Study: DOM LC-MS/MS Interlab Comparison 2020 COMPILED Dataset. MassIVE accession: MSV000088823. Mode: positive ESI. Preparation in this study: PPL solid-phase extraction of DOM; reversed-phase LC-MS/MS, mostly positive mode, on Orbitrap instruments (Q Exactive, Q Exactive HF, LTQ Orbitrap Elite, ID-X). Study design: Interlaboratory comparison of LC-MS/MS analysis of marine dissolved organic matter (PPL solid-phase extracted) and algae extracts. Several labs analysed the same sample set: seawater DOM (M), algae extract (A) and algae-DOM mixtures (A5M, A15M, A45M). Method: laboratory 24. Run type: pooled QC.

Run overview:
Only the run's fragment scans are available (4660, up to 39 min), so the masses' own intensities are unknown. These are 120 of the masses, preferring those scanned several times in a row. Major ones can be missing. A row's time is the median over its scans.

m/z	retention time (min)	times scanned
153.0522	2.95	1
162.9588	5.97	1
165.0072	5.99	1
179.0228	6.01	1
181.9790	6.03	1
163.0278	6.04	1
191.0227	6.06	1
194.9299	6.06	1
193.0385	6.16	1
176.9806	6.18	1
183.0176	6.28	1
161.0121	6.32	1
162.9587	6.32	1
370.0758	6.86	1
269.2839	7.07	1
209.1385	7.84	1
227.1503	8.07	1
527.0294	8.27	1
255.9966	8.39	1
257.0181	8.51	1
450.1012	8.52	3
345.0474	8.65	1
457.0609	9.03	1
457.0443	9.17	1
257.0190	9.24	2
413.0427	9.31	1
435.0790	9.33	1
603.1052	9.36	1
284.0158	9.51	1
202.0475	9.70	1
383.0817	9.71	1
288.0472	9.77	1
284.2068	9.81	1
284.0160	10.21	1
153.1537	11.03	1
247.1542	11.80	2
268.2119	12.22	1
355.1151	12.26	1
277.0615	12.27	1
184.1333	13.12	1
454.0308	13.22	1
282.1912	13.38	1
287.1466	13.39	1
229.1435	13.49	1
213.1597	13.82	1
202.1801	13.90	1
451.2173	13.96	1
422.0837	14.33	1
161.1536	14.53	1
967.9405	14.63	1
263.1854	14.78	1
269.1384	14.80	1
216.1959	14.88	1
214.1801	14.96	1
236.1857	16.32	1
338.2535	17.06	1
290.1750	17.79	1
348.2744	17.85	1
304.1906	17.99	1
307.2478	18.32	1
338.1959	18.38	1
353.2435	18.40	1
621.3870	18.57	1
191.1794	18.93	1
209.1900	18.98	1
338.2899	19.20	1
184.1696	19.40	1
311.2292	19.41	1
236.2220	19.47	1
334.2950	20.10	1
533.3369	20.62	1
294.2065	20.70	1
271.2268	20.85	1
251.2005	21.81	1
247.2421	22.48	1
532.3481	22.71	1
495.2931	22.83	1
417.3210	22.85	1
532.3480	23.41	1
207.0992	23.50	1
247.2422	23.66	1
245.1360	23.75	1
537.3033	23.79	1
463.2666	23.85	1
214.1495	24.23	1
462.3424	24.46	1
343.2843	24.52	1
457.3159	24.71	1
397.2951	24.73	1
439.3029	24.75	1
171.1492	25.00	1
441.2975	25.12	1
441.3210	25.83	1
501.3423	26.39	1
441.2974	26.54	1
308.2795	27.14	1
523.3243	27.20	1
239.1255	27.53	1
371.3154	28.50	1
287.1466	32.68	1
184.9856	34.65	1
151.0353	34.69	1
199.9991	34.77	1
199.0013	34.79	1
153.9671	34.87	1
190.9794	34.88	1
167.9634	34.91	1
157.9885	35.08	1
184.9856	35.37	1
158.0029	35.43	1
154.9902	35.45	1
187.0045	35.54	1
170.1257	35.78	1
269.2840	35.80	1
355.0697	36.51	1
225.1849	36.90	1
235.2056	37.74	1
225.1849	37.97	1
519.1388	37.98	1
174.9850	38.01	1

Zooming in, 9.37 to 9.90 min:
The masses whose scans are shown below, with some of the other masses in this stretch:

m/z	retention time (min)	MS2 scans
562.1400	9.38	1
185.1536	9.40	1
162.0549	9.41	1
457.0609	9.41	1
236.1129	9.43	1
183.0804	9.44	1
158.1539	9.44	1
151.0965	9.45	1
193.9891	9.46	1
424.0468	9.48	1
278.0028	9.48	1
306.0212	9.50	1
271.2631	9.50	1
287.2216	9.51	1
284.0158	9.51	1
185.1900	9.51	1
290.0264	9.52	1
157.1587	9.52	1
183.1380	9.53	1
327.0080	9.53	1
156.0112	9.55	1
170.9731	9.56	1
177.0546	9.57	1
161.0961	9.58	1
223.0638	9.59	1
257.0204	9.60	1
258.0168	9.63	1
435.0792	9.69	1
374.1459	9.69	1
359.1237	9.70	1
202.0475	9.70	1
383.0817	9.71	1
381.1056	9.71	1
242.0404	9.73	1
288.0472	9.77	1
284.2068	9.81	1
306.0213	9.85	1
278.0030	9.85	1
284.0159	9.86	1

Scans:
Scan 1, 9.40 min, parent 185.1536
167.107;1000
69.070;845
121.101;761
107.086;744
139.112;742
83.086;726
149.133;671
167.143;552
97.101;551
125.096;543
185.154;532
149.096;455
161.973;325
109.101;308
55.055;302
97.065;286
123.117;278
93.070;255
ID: Neutral losses: H2O to 167.143, 2 H2O to 149.133, C2H6O to 139.112. Composition C11H21O2+; not identified further.

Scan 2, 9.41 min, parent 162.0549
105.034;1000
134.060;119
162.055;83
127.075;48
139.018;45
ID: Composition C9H8NO2+; not identified further.
Ranked candidates: 2-phenyloxazol-5(4H)-one, O=C1CN=C(c2ccccc2)O1 as [M+H]+ 0.17; Hippuric acid, O=C(O)CNC(=O)c1ccccc1 as [M+H-H2O]+ 0.05; not listed 0.78

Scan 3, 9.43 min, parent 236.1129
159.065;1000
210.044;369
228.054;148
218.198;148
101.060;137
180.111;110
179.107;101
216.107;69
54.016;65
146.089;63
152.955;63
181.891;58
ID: Tentatively triacetin, CC(=O)OCC(COC(C)=O)OC(C)=O (C9H14O6, [M+NH4]+). This scan alone may not settle the call.
Ranked candidates for C9H14O6 [M+NH4]+: triacetin, CC(=O)OCC(COC(C)=O)OC(C)=O 0.52; 1,1-diacetyloxypropan-2-yl acetate, CC(=O)OC(C)C(OC(C)=O)OC(C)=O 0.18; not listed 0.30

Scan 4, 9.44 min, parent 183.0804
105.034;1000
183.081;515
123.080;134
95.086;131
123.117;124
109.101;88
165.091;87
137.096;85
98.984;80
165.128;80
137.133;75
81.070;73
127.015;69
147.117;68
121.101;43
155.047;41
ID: Neutral losses: C6H6 to 105.034. Tentatively Benzophenone, O=C(c1ccccc1)c1ccccc1 or a related isomer (C13H10O, [M+H]+).
Ranked candidates for C13H10O [M+H]+: Benzophenone, O=C(c1ccccc1)c1ccccc1 0.36; not listed 0.64

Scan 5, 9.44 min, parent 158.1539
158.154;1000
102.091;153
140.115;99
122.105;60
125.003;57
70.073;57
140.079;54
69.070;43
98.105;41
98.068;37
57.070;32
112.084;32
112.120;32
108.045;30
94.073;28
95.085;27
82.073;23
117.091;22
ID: Neutral losses: C4H8 to 102.091. C9H20NO+; most likely C9H19NO as [M+H]+. No structure assigned.

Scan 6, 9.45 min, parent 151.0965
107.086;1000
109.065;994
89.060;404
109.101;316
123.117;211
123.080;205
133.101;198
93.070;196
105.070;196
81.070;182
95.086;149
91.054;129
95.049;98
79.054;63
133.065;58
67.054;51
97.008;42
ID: C6H15O4+; most likely C6H14O4 as [M+H]+. No structure assigned. Much of the strong signal is not assigned to this ion.

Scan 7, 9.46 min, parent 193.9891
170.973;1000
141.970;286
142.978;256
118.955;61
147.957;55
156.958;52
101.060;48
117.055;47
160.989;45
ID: Likely inorganic or metal-containing ion.

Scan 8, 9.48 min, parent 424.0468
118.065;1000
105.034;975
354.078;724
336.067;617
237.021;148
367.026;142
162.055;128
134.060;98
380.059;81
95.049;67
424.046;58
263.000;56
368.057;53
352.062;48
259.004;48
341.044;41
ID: Small ions: 118.065 C8H8N+, 95.049 C6H7O+.

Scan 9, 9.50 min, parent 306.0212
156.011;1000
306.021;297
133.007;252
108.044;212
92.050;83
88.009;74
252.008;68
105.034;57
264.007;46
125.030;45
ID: Small ions: 108.044 C6H6NO+, 92.050 C6H6N+. Formula candidates: C9H12N3O5S2+, score 0.79. If right, neutral C9H11N3O5S2, [M+H]+.

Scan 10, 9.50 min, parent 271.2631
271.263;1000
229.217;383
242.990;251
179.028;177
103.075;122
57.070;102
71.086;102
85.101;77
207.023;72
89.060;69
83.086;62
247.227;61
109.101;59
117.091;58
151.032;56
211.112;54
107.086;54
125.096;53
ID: Neutral losses: C3H6 to 229.217. C17H35O2+; most likely C17H34O2 as [M+H]+. No structure assigned. Class: Fatty Acyls.
Ranked candidates for C17H34O2 [M+H]+: Propyl tetradecanoate, CCCCCCCCCCCCCC(=O)OCCC 0.05; Isopropyl myristate, CCCCCCCCCCCCCC(=O)OC(C)C 0.04; not listed 0.91

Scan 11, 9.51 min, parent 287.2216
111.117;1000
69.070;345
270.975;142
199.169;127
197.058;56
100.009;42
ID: [M+H]+ of C16H30O4; probably 2,2,4-Trimethyl-1,3-pentadienol diisobutyrate, CC(C)C(=O)OCC(C)(C)C(OC(=O)C(C)C)C(C)C or a near isomer. Class: Carboxylic acids and derivatives.
Ranked candidates for C16H30O4 [M+H]+: 2,2,4-Trimethyl-1,3-pentadienol diisobutyrate, CC(C)C(=O)OCC(C)(C)C(OC(=O)C(C)C)C(C)C 0.44; not listed 0.56

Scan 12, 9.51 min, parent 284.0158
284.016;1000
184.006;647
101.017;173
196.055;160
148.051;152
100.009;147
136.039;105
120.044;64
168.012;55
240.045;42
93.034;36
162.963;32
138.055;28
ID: Likely N-[4-(1,3-thiazol-2-ylsulfamoyl)phenyl]formamide, O=CNc1ccc(S(=O)(=O)Nc2nccs2)cc1 (C10H9N3O3S2, [M+H]+). Class: Benzene and substituted derivatives.
Ranked candidates for C10H9N3O3S2 [M+H]+: N-[4-(1,3-thiazol-2-ylsulfamoyl)phenyl]formamide, O=CNc1ccc(S(=O)(=O)Nc2nccs2)cc1 0.73; not listed 0.27

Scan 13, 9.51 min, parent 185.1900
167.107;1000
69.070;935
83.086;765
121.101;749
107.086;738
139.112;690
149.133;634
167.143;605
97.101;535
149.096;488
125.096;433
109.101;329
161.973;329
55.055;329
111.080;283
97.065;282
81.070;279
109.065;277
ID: C12H25O+; most likely C12H24O as [M+H]+. No structure assigned. Much of the strong signal is not assigned to this ion.

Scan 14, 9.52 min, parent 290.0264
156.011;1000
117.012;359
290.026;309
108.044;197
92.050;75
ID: C9H12N3O4S2+; most likely C9H11N3O4S2 as [M+H]+. No structure assigned. Class: Benzene and substituted derivatives.

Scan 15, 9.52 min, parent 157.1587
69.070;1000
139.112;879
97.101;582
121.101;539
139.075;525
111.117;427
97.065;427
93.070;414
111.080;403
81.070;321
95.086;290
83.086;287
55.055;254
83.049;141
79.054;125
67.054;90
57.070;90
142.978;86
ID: Neutral losses: C2H6O to 111.117. C10H21O+; most likely C10H20O as [M+H]+. No structure assigned.

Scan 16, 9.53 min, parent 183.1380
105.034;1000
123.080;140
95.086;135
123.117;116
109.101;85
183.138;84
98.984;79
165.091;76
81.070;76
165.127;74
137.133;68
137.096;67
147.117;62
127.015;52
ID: Neutral losses: C2H4O2 to 123.117. Fragment formulas: 165.127 C11H17O+, 123.117 C9H15+, 123.080 C8H11O+, 109.101 C8H13+, 95.086 C7H11+, 81.070 C6H9+. C11H19O2+; most likely C11H18O2 as [M+H]+. No structure assigned. Much of the strong signal is not assigned to this ion.

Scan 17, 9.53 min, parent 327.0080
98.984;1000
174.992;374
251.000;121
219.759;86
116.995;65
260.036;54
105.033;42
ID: Best ion formula, uncertain: C9H19Cl3O4P+.
Ranked candidates for C9H18Cl3O4P [M+H]+: Tris(2-chloropropyl) phosphate, CC(Cl)COP(=O)(OCC(C)Cl)OCC(C)Cl 0.19; Tris(1-chloro-2-propyl)phosphate, CC(CCl)OP(=O)(OC(C)CCl)OC(C)CCl 0.17; bis(1-chloropropan-2-yl) 2-chloropropyl phosphate, CC(Cl)COP(=O)(OC(C)CCl)OC(C)CCl 0.06; 1-chloropropan-2-yl bis(2-chloropropyl) phosphate, CC(Cl)COP(=O)(OCC(C)Cl)OC(C)CCl 0.04; Tris(3-chloropropyl) phosphate, O=P(OCCCCl)(OCCCCl)OCCCCl 0.04; not listed 0.50

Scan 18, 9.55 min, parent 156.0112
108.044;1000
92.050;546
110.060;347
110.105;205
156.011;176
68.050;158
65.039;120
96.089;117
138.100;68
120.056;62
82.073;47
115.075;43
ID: Tentatively Sulfanilic acid, Nc1ccc(S(=O)(=O)O)cc1 (C6H7NO3S, [M+H-H2O]+). This spectrum alone may not be enough to confirm it.
Ranked candidates for C6H7NO3S [M+H-H2O]+: Sulfanilic acid, Nc1ccc(S(=O)(=O)O)cc1 0.61; not listed 0.39

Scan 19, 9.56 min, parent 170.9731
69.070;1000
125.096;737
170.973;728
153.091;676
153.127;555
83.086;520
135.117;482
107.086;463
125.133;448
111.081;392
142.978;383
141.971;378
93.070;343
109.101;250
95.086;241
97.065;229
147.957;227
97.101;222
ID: Neutral losses: CO to 142.978.

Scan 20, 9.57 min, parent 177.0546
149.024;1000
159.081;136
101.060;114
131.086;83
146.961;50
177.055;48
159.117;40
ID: Neutral losses: C2H4 to 149.024. Tentatively Monoethyl phthalate, CCOC(=O)c1ccccc1C(=O)O or a related isomer (C10H10O4, [M+H-H2O]+).
Ranked candidates for C10H10O4 [M+H-H2O]+: Monoethyl phthalate, CCOC(=O)c1ccccc1C(=O)O 0.27; not listed 0.73

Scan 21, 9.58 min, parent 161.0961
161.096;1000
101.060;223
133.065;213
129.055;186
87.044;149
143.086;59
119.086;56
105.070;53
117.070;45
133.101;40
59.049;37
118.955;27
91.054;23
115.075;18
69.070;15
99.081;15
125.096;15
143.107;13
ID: Neutral losses: H2O to 143.086, CO to 133.101, C2H4 to 133.065, C2H2O to 119.086. Composition C11H13O+; not identified further.

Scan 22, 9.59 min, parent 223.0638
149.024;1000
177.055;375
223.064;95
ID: Reads as calcium adduct ion (CaC10H15O3+).

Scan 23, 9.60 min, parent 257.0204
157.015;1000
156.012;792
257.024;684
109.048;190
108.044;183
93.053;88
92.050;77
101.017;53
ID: Not annotated.

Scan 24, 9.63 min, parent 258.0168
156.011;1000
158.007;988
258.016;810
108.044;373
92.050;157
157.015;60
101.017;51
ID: Small ions: 108.044 C6H6NO+, 92.050 C6H6N+.

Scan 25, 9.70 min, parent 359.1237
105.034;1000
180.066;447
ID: Fragments: 180.066 C9H10NO3+, 105.034 C7H5O+. Composition C18H19N2O6+; not identified further. Class: Benzene and substituted derivatives.

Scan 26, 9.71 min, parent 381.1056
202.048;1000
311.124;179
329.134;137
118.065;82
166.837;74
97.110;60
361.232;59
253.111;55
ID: Composition C18H18N2NaO6+; not identified further. Another ion of the same compound would help confirm this.

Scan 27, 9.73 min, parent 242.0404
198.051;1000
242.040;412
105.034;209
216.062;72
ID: Neutral losses: CO2 to 198.051. Formula candidates: C8H8N3O6+, score 0.23.

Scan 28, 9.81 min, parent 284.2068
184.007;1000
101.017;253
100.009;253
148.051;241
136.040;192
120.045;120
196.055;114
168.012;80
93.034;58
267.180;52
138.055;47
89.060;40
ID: Best ion formula, uncertain: C12H30NO6+. This spectrum alone may not be enough to confirm it.

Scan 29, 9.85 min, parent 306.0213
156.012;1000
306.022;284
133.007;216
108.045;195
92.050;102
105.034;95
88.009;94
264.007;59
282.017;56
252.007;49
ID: Small ions: 108.045 C6H6NO+, 92.050 C6H6N+. Formula candidates: C9H12N3O5S2+, score 0.86. If right, neutral C9H11N3O5S2, [M+H]+.

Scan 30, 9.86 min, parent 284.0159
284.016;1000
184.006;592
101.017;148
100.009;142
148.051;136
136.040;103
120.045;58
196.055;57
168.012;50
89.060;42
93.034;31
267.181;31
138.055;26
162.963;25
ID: Likely N-[4-(1,3-thiazol-2-ylsulfamoyl)phenyl]formamide, O=CNc1ccc(S(=O)(=O)Nc2nccs2)cc1 (C10H9N3O3S2, [M+H]+). Class: Benzene and substituted derivatives.
Ranked candidates for C10H9N3O3S2 [M+H]+: N-[4-(1,3-thiazol-2-ylsulfamoyl)phenyl]formamide, O=CNc1ccc(S(=O)(=O)Nc2nccs2)cc1 0.74; not listed 0.26

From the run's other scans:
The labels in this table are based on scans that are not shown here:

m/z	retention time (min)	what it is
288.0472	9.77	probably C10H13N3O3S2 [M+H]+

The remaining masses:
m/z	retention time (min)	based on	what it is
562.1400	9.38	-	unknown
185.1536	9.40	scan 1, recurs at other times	C11H21O2+ (perhaps background, or a peak's tail)
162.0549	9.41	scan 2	C9H8NO2+
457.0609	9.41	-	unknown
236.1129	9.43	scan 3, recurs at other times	tentatively triacetin, C9H14O6 [M+NH4]+ (perhaps background, or a peak's tail)
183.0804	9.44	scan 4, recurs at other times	tentatively Benzophenone or an isomer, C13H10O [M+H]+, usually a lab contaminant (perhaps background, or a peak's tail)
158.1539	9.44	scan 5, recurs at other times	probably C9H19NO [M+H]+ (perhaps background, or a peak's tail)
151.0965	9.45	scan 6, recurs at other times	probably C6H14O4 [M+H]+ (the spectrum may be mixed) (perhaps background, or a peak's tail)
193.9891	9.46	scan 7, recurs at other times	probably an inorganic or metal-containing ion (perhaps background, or a peak's tail)
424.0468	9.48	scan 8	unknown
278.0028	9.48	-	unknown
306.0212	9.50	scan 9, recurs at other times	unknown (perhaps background, or a peak's tail)
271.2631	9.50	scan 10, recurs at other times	probably C17H34O2 [M+H]+ (perhaps background, or a peak's tail)
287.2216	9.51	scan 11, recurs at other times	likely 2,2,4-Trimethyl-1,3-pentadienol diisobutyrate or an isomer, C16H30O4 [M+H]+, usually a lab contaminant (perhaps background, or a peak's tail)
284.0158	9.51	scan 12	likely N-[4-(1,3-thiazol-2-ylsulfamoyl)phenyl]formamide, C10H9N3O3S2 [M+H]+
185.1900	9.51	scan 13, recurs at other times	probably C12H24O [M+H]+ (the spectrum may be mixed) (perhaps background, or a peak's tail)
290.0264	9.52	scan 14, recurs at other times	probably C9H11N3O4S2 [M+H]+ (perhaps background, or a peak's tail)
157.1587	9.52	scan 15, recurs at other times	probably C10H20O [M+H]+ (perhaps background, or a peak's tail)
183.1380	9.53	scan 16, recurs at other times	probably C11H18O2 [M+H]+ (the spectrum may be mixed) (perhaps background, or a peak's tail)
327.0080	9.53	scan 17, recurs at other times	tentatively C9H19Cl3O4P+ (perhaps background, or a peak's tail)
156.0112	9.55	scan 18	tentatively Sulfanilic acid, C6H7NO3S [M+H-H2O]+, usually a lab contaminant
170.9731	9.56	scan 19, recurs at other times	unknown (perhaps background, or a peak's tail)
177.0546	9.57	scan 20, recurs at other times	tentatively Monoethyl phthalate or an isomer, C10H10O4 [M+H-H2O]+, usually a lab contaminant (perhaps background, or a peak's tail)
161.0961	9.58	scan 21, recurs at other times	probably C11H13O+ (perhaps background, or a peak's tail)
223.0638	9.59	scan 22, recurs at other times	probably a calcium adduct ion (perhaps background, or a peak's tail)
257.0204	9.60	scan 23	unknown
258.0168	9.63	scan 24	unknown
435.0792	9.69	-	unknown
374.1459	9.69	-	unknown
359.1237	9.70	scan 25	C18H19N2O6+
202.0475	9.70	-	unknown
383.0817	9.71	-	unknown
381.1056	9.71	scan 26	probably C18H18N2NaO6+
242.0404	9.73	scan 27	unknown
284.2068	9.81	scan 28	tentatively C12H30NO6+
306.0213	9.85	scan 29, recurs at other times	unknown (perhaps background, or a peak's tail)
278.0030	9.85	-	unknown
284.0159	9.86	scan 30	likely N-[4-(1,3-thiazol-2-ylsulfamoyl)phenyl]formamide, C10H9N3O3S2 [M+H]+